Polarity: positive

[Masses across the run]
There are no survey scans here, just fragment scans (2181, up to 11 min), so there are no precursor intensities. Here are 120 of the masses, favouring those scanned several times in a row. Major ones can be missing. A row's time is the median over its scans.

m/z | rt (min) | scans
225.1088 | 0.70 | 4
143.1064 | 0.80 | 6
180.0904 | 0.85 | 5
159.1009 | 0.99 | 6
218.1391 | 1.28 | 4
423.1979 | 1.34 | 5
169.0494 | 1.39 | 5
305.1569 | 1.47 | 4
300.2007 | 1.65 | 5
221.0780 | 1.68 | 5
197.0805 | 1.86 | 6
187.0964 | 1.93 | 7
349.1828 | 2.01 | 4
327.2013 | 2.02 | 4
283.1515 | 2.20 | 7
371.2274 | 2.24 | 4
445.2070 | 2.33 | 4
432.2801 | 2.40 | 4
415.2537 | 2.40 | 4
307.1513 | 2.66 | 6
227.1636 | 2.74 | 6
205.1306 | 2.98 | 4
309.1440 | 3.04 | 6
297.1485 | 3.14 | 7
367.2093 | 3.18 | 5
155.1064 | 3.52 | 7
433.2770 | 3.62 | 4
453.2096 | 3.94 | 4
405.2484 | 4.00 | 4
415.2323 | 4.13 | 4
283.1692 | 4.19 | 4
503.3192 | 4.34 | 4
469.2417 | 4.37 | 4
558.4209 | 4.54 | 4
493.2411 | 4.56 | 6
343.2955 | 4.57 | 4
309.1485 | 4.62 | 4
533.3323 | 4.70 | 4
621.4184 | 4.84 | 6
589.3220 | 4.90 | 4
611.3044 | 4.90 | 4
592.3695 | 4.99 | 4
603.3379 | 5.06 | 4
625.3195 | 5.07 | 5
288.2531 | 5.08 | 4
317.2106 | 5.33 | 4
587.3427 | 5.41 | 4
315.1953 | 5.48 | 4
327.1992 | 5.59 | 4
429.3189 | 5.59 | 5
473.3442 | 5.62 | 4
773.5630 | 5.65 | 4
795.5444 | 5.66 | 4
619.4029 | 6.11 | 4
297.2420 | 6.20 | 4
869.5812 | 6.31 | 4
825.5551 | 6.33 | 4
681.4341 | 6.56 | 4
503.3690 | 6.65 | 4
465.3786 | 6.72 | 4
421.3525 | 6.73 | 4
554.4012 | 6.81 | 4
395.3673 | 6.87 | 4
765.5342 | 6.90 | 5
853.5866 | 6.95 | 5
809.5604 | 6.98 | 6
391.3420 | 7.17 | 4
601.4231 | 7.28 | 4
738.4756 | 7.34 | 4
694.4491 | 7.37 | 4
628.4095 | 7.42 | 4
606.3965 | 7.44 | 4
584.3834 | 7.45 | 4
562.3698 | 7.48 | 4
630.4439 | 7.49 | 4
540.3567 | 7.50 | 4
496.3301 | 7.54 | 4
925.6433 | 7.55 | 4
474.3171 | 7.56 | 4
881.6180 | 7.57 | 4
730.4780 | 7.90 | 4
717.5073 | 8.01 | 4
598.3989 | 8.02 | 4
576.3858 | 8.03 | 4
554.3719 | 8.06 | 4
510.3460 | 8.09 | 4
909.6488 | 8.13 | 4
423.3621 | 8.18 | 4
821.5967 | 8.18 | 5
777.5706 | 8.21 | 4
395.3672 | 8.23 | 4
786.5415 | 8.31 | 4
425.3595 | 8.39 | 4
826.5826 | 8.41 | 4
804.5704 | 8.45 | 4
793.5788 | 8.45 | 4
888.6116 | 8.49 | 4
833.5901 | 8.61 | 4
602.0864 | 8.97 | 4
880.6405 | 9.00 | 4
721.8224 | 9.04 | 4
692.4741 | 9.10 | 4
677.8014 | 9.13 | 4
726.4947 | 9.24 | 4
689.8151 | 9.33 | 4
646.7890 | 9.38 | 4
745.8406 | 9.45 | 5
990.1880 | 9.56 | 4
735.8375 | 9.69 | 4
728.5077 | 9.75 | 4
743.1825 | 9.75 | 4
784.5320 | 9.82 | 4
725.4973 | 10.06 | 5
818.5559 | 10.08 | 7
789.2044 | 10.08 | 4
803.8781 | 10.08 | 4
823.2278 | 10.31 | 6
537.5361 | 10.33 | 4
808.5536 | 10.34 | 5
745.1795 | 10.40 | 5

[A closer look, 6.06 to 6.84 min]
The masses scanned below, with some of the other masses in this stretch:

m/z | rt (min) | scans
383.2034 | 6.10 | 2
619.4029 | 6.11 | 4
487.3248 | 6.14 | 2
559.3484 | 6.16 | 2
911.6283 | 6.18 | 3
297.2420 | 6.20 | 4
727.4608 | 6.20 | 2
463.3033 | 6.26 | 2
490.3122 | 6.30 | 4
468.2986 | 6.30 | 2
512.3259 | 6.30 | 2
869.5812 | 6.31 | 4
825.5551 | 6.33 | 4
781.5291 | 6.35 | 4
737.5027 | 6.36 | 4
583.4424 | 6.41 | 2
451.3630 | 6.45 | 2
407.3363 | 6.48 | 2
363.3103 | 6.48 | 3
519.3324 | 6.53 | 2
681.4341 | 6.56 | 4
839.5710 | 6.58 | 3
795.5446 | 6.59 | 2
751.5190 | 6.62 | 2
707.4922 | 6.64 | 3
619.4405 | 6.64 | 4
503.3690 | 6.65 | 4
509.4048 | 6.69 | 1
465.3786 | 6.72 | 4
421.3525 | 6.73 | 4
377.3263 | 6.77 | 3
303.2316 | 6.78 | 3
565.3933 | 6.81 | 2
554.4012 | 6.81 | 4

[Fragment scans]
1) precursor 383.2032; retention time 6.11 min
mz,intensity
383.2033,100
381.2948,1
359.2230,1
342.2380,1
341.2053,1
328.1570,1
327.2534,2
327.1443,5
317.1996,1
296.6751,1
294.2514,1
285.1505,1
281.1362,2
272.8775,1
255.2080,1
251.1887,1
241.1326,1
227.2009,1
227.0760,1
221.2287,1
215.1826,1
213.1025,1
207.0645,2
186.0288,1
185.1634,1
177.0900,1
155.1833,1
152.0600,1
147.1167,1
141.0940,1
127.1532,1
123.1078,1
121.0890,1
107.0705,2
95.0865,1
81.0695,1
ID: Tentative composition C18H32NaO7+.

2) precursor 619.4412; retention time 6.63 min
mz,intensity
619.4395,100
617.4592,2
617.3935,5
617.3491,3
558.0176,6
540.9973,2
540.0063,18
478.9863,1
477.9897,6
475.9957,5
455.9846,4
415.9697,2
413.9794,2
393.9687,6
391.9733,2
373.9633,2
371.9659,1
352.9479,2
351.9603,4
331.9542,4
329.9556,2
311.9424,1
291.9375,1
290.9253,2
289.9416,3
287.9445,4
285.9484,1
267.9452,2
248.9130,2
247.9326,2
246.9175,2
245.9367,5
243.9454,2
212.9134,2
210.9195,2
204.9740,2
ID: Tentative composition C31H64NaO10+. Another ion of the same compound would help confirm this.

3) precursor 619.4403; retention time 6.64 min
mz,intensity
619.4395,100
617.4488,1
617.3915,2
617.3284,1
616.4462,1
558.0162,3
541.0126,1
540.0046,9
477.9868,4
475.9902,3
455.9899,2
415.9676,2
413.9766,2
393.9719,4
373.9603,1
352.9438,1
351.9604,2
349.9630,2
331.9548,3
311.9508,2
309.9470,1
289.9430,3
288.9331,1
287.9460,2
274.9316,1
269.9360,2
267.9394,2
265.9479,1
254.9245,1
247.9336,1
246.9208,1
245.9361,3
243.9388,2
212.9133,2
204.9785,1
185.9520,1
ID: The ion is C31H64NaO10+. Another ion of the same compound would help confirm this.

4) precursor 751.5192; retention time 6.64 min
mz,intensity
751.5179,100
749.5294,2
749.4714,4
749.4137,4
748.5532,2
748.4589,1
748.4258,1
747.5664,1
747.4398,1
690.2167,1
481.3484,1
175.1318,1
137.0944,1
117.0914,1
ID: Tentative composition C37H76NaO13+. Another ion of the same compound would help confirm this.

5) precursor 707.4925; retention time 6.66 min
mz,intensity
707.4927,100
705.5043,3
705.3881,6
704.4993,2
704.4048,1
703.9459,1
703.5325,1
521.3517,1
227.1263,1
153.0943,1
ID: Tentative composition C35H72NaO12+. Another ion of the same compound would help confirm this.

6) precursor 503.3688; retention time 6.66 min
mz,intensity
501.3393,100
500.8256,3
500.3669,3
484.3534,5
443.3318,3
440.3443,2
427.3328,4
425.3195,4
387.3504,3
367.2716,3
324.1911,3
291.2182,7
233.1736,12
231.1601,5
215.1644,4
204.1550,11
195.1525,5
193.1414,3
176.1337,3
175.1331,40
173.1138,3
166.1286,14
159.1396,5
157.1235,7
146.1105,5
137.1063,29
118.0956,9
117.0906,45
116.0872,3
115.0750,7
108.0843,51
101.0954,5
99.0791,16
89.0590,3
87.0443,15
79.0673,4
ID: Fragments with one fitting formula: 117.0906 C6H13O2+, 115.0750 C6H11O2+, 87.0443 C4H7O2+. No formula scored well. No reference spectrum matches.

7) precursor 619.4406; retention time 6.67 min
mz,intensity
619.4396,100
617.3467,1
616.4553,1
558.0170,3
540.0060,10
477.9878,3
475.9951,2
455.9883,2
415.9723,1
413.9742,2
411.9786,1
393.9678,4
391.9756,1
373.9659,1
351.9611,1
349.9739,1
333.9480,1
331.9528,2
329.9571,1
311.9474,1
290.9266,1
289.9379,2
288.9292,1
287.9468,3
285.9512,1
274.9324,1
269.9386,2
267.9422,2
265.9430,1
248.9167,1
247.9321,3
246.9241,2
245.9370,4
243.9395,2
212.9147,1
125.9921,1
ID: Tentative composition C31H64NaO10+. Another ion of the same compound would help confirm this.

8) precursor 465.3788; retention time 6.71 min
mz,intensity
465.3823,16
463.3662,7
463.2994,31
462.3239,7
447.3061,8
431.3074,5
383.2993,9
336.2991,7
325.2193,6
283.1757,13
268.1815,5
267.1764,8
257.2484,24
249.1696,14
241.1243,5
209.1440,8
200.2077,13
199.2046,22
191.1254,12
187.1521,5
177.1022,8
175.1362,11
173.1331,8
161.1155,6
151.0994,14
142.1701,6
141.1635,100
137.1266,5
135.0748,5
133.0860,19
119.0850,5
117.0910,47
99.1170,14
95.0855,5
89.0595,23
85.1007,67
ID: Ion C25H53O7+, likely [M+H]+ of C25H52O7; structure open.
Candidates for C25H52O7 [M+H]+, with the chance of each:
- 0.14 CCCCCCCCCCOCC(C)OCC(C)OCC(C)OCCOCCOCCO (in silico)
- 0.86 something else
Peaks:
- 465.3823 C25H53O7+ (precursor)
- 283.1757 C12H27O7+
- 249.1696 C12H25O5+
- 199.2046 C13H27O+
- 173.1331 C13H17+
- 141.1635 C10H21+
- 119.0850 C9H11+
- 117.0910 C6H13O2+
- 99.1170 C7H15+
- 95.0855 C7H11+
- 85.1007 C6H13+

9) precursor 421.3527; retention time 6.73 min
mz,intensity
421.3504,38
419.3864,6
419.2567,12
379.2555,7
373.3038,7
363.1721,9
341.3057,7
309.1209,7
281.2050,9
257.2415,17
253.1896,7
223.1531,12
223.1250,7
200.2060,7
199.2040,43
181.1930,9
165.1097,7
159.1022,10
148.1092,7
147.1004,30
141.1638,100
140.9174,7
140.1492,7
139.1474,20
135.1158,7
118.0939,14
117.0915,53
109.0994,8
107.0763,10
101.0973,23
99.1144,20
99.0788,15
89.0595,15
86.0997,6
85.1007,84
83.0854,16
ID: Ion C23H49O6+, likely [M+H]+ of C23H48O6; structure open. This scan alone may not settle the call.
Peaks:
- 421.3504 C23H49O6+ (precursor)
- 341.3057 C21H41O3+
- 223.1531 C10H23O5+
- 159.1022 C8H15O3+
- 147.1004 C7H15O3+
- 141.1638 C10H21+
- 139.1474 C10H19+
- 135.1158 C10H15+
- 117.0915 C6H13O2+
- 85.1007 C6H13+
- 83.0854 C6H11+

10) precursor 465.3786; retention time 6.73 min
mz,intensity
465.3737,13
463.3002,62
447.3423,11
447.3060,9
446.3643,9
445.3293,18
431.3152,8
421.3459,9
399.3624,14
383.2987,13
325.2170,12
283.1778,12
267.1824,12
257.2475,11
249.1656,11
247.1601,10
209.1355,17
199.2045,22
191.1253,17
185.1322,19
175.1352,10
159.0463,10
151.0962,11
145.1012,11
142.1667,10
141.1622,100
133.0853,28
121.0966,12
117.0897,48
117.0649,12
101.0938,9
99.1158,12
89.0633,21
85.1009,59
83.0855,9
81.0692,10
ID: Tentative composition C25H53O7+. This scan alone may not settle the call.

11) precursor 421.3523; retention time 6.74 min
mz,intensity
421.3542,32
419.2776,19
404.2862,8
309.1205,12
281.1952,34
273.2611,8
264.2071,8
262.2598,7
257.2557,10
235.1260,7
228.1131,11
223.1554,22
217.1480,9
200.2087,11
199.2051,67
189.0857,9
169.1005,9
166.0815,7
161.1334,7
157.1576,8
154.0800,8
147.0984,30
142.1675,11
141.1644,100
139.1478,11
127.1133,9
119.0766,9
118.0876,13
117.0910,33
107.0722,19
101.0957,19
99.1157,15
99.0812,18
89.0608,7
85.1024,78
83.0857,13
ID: Ion C23H49O6+, likely [M+H]+ of C23H48O6; structure open. This scan alone may not settle the call.
Peaks:
- 421.3542 C23H49O6+ (precursor)
- 281.1952 C13H29O6+
- 199.2051 C13H27O+
- 157.1576 C10H21O+
- 141.1644 C10H21+
- 139.1478 C10H19+
- 117.0910 C6H13O2+
- 101.0957 C6H13O+
- 99.1157 C7H15+
- 99.0812 C6H11O+
- 83.0857 C6H11+

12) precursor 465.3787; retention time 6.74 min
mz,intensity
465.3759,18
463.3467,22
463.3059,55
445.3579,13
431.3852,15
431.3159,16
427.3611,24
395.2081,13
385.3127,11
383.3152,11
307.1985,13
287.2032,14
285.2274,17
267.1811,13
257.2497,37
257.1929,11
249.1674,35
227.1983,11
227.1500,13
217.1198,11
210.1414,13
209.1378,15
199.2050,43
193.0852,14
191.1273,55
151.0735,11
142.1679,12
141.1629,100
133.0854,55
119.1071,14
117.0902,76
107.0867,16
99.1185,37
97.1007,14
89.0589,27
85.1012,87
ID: Ion C25H53O7+, likely [M+H]+ of C25H52O7; structure open.

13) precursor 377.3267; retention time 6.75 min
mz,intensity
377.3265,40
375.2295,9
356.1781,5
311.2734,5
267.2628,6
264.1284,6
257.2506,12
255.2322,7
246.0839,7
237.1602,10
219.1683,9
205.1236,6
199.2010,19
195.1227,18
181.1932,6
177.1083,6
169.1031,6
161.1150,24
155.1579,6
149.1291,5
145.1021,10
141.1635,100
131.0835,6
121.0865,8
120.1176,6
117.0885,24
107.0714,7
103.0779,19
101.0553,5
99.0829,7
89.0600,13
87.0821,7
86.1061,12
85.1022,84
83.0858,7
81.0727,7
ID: The ion is C21H45O5+. This scan alone may not settle the call.

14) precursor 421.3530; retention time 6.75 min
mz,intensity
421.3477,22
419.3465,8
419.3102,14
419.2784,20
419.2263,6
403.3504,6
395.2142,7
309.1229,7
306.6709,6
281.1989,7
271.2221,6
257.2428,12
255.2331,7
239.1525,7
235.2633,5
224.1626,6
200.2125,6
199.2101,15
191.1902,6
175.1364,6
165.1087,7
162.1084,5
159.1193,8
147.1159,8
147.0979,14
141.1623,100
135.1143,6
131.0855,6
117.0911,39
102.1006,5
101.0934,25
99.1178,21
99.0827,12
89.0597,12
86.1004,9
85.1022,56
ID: Tentative composition C23H49O6+. This scan alone may not settle the call.

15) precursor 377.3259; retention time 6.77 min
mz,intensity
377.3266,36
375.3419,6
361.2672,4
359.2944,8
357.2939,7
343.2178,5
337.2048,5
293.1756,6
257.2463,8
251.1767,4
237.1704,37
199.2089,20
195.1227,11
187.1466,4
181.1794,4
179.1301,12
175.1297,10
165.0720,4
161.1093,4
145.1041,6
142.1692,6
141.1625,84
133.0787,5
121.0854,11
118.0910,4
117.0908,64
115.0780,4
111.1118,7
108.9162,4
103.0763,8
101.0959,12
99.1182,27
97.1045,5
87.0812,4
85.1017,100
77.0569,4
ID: Ion C21H45O5+, likely [M+H]+ of C21H44O5; structure open. This scan alone may not settle the call.
Candidates for C21H44O5 [M+H]+, with the chance of each:
- 0.10 2-[2-[2-(2-tridecoxyethoxy)ethoxy]ethoxy]ethanol, CCCCCCCCCCCCCOCCOCCOCCOCCO
- 0.90 something else
Peaks:
- 377.3266 C21H45O5+ (precursor)
- 257.2463 C16H33O2+
- 195.1227 C8H19O5+
- 141.1625 C10H21+
- 121.0854 C5H13O3+
- 117.0908 C6H13O2+
- 101.0959 C6H13O+
- 87.0812 C5H11O+
- 85.1017 C6H13+

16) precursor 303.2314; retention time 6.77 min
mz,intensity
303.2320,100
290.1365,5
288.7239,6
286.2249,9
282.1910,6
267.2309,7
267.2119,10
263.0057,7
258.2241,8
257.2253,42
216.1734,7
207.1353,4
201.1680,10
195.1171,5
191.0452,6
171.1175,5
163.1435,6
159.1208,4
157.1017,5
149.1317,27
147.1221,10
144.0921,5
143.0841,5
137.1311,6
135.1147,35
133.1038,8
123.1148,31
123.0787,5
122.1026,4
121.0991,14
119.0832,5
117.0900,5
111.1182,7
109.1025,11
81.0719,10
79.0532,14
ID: The ion is C20H31O2+.

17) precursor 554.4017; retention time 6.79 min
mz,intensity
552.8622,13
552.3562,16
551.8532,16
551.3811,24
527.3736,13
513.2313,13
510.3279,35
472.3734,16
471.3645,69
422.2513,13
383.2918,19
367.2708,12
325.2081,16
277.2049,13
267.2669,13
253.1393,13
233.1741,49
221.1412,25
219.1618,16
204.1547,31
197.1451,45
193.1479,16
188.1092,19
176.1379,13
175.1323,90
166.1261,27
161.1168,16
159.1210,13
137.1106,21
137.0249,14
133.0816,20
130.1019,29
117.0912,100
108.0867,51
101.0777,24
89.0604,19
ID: Fragments with one fitting formula: 161.1168 C8H17O3+, 117.0912 C6H13O2+. No formula scored well. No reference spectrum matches.

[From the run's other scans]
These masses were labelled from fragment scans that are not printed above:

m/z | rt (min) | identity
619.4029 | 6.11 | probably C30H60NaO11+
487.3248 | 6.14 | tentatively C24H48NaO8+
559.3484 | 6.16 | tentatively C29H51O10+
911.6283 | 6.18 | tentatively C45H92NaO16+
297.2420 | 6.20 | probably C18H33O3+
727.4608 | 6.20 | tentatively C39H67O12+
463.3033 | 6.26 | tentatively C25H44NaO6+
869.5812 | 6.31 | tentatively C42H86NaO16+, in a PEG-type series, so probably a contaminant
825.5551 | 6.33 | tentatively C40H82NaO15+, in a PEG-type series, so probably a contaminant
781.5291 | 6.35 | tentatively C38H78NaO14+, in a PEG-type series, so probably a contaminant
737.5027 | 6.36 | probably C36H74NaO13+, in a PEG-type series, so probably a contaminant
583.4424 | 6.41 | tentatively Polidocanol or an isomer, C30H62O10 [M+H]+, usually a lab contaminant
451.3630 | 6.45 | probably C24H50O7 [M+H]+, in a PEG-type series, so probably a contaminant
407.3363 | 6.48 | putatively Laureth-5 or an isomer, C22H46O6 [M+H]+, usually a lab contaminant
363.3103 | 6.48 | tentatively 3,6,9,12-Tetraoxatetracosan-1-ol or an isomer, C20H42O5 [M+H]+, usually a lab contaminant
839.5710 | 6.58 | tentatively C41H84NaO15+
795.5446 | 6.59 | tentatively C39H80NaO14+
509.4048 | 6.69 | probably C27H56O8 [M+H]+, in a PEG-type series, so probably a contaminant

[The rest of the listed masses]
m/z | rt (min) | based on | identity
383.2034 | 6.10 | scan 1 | tentatively C18H32NaO7+
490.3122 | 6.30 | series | probably an ethoxylated polymer, in a series 44.026 Da apart in neutral mass
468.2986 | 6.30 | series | probably an ethoxylated polymer, in a series 44.026 Da apart in neutral mass
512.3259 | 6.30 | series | probably an ethoxylated polymer, in a series 44.026 Da apart in neutral mass
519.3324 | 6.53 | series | probably an ethoxylated polymer, in a series 44.026 Da apart in neutral mass
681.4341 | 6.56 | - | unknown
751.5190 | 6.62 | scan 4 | tentatively C37H76NaO13+
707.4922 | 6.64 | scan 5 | tentatively C35H72NaO12+
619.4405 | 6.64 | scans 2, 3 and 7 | tentatively C31H64NaO10+
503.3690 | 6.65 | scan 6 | unknown
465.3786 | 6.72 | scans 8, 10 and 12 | probably C25H52O7 [M+H]+, in a PEG-type series, so probably a contaminant
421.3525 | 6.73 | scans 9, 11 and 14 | probably C23H48O6 [M+H]+, in a PEG-type series, so probably a contaminant
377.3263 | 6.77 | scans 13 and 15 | probably C21H44O5 [M+H]+, in a PEG-type series, so probably a contaminant
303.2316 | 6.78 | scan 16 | probably C20H31O2+
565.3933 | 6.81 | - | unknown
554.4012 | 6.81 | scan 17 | unknown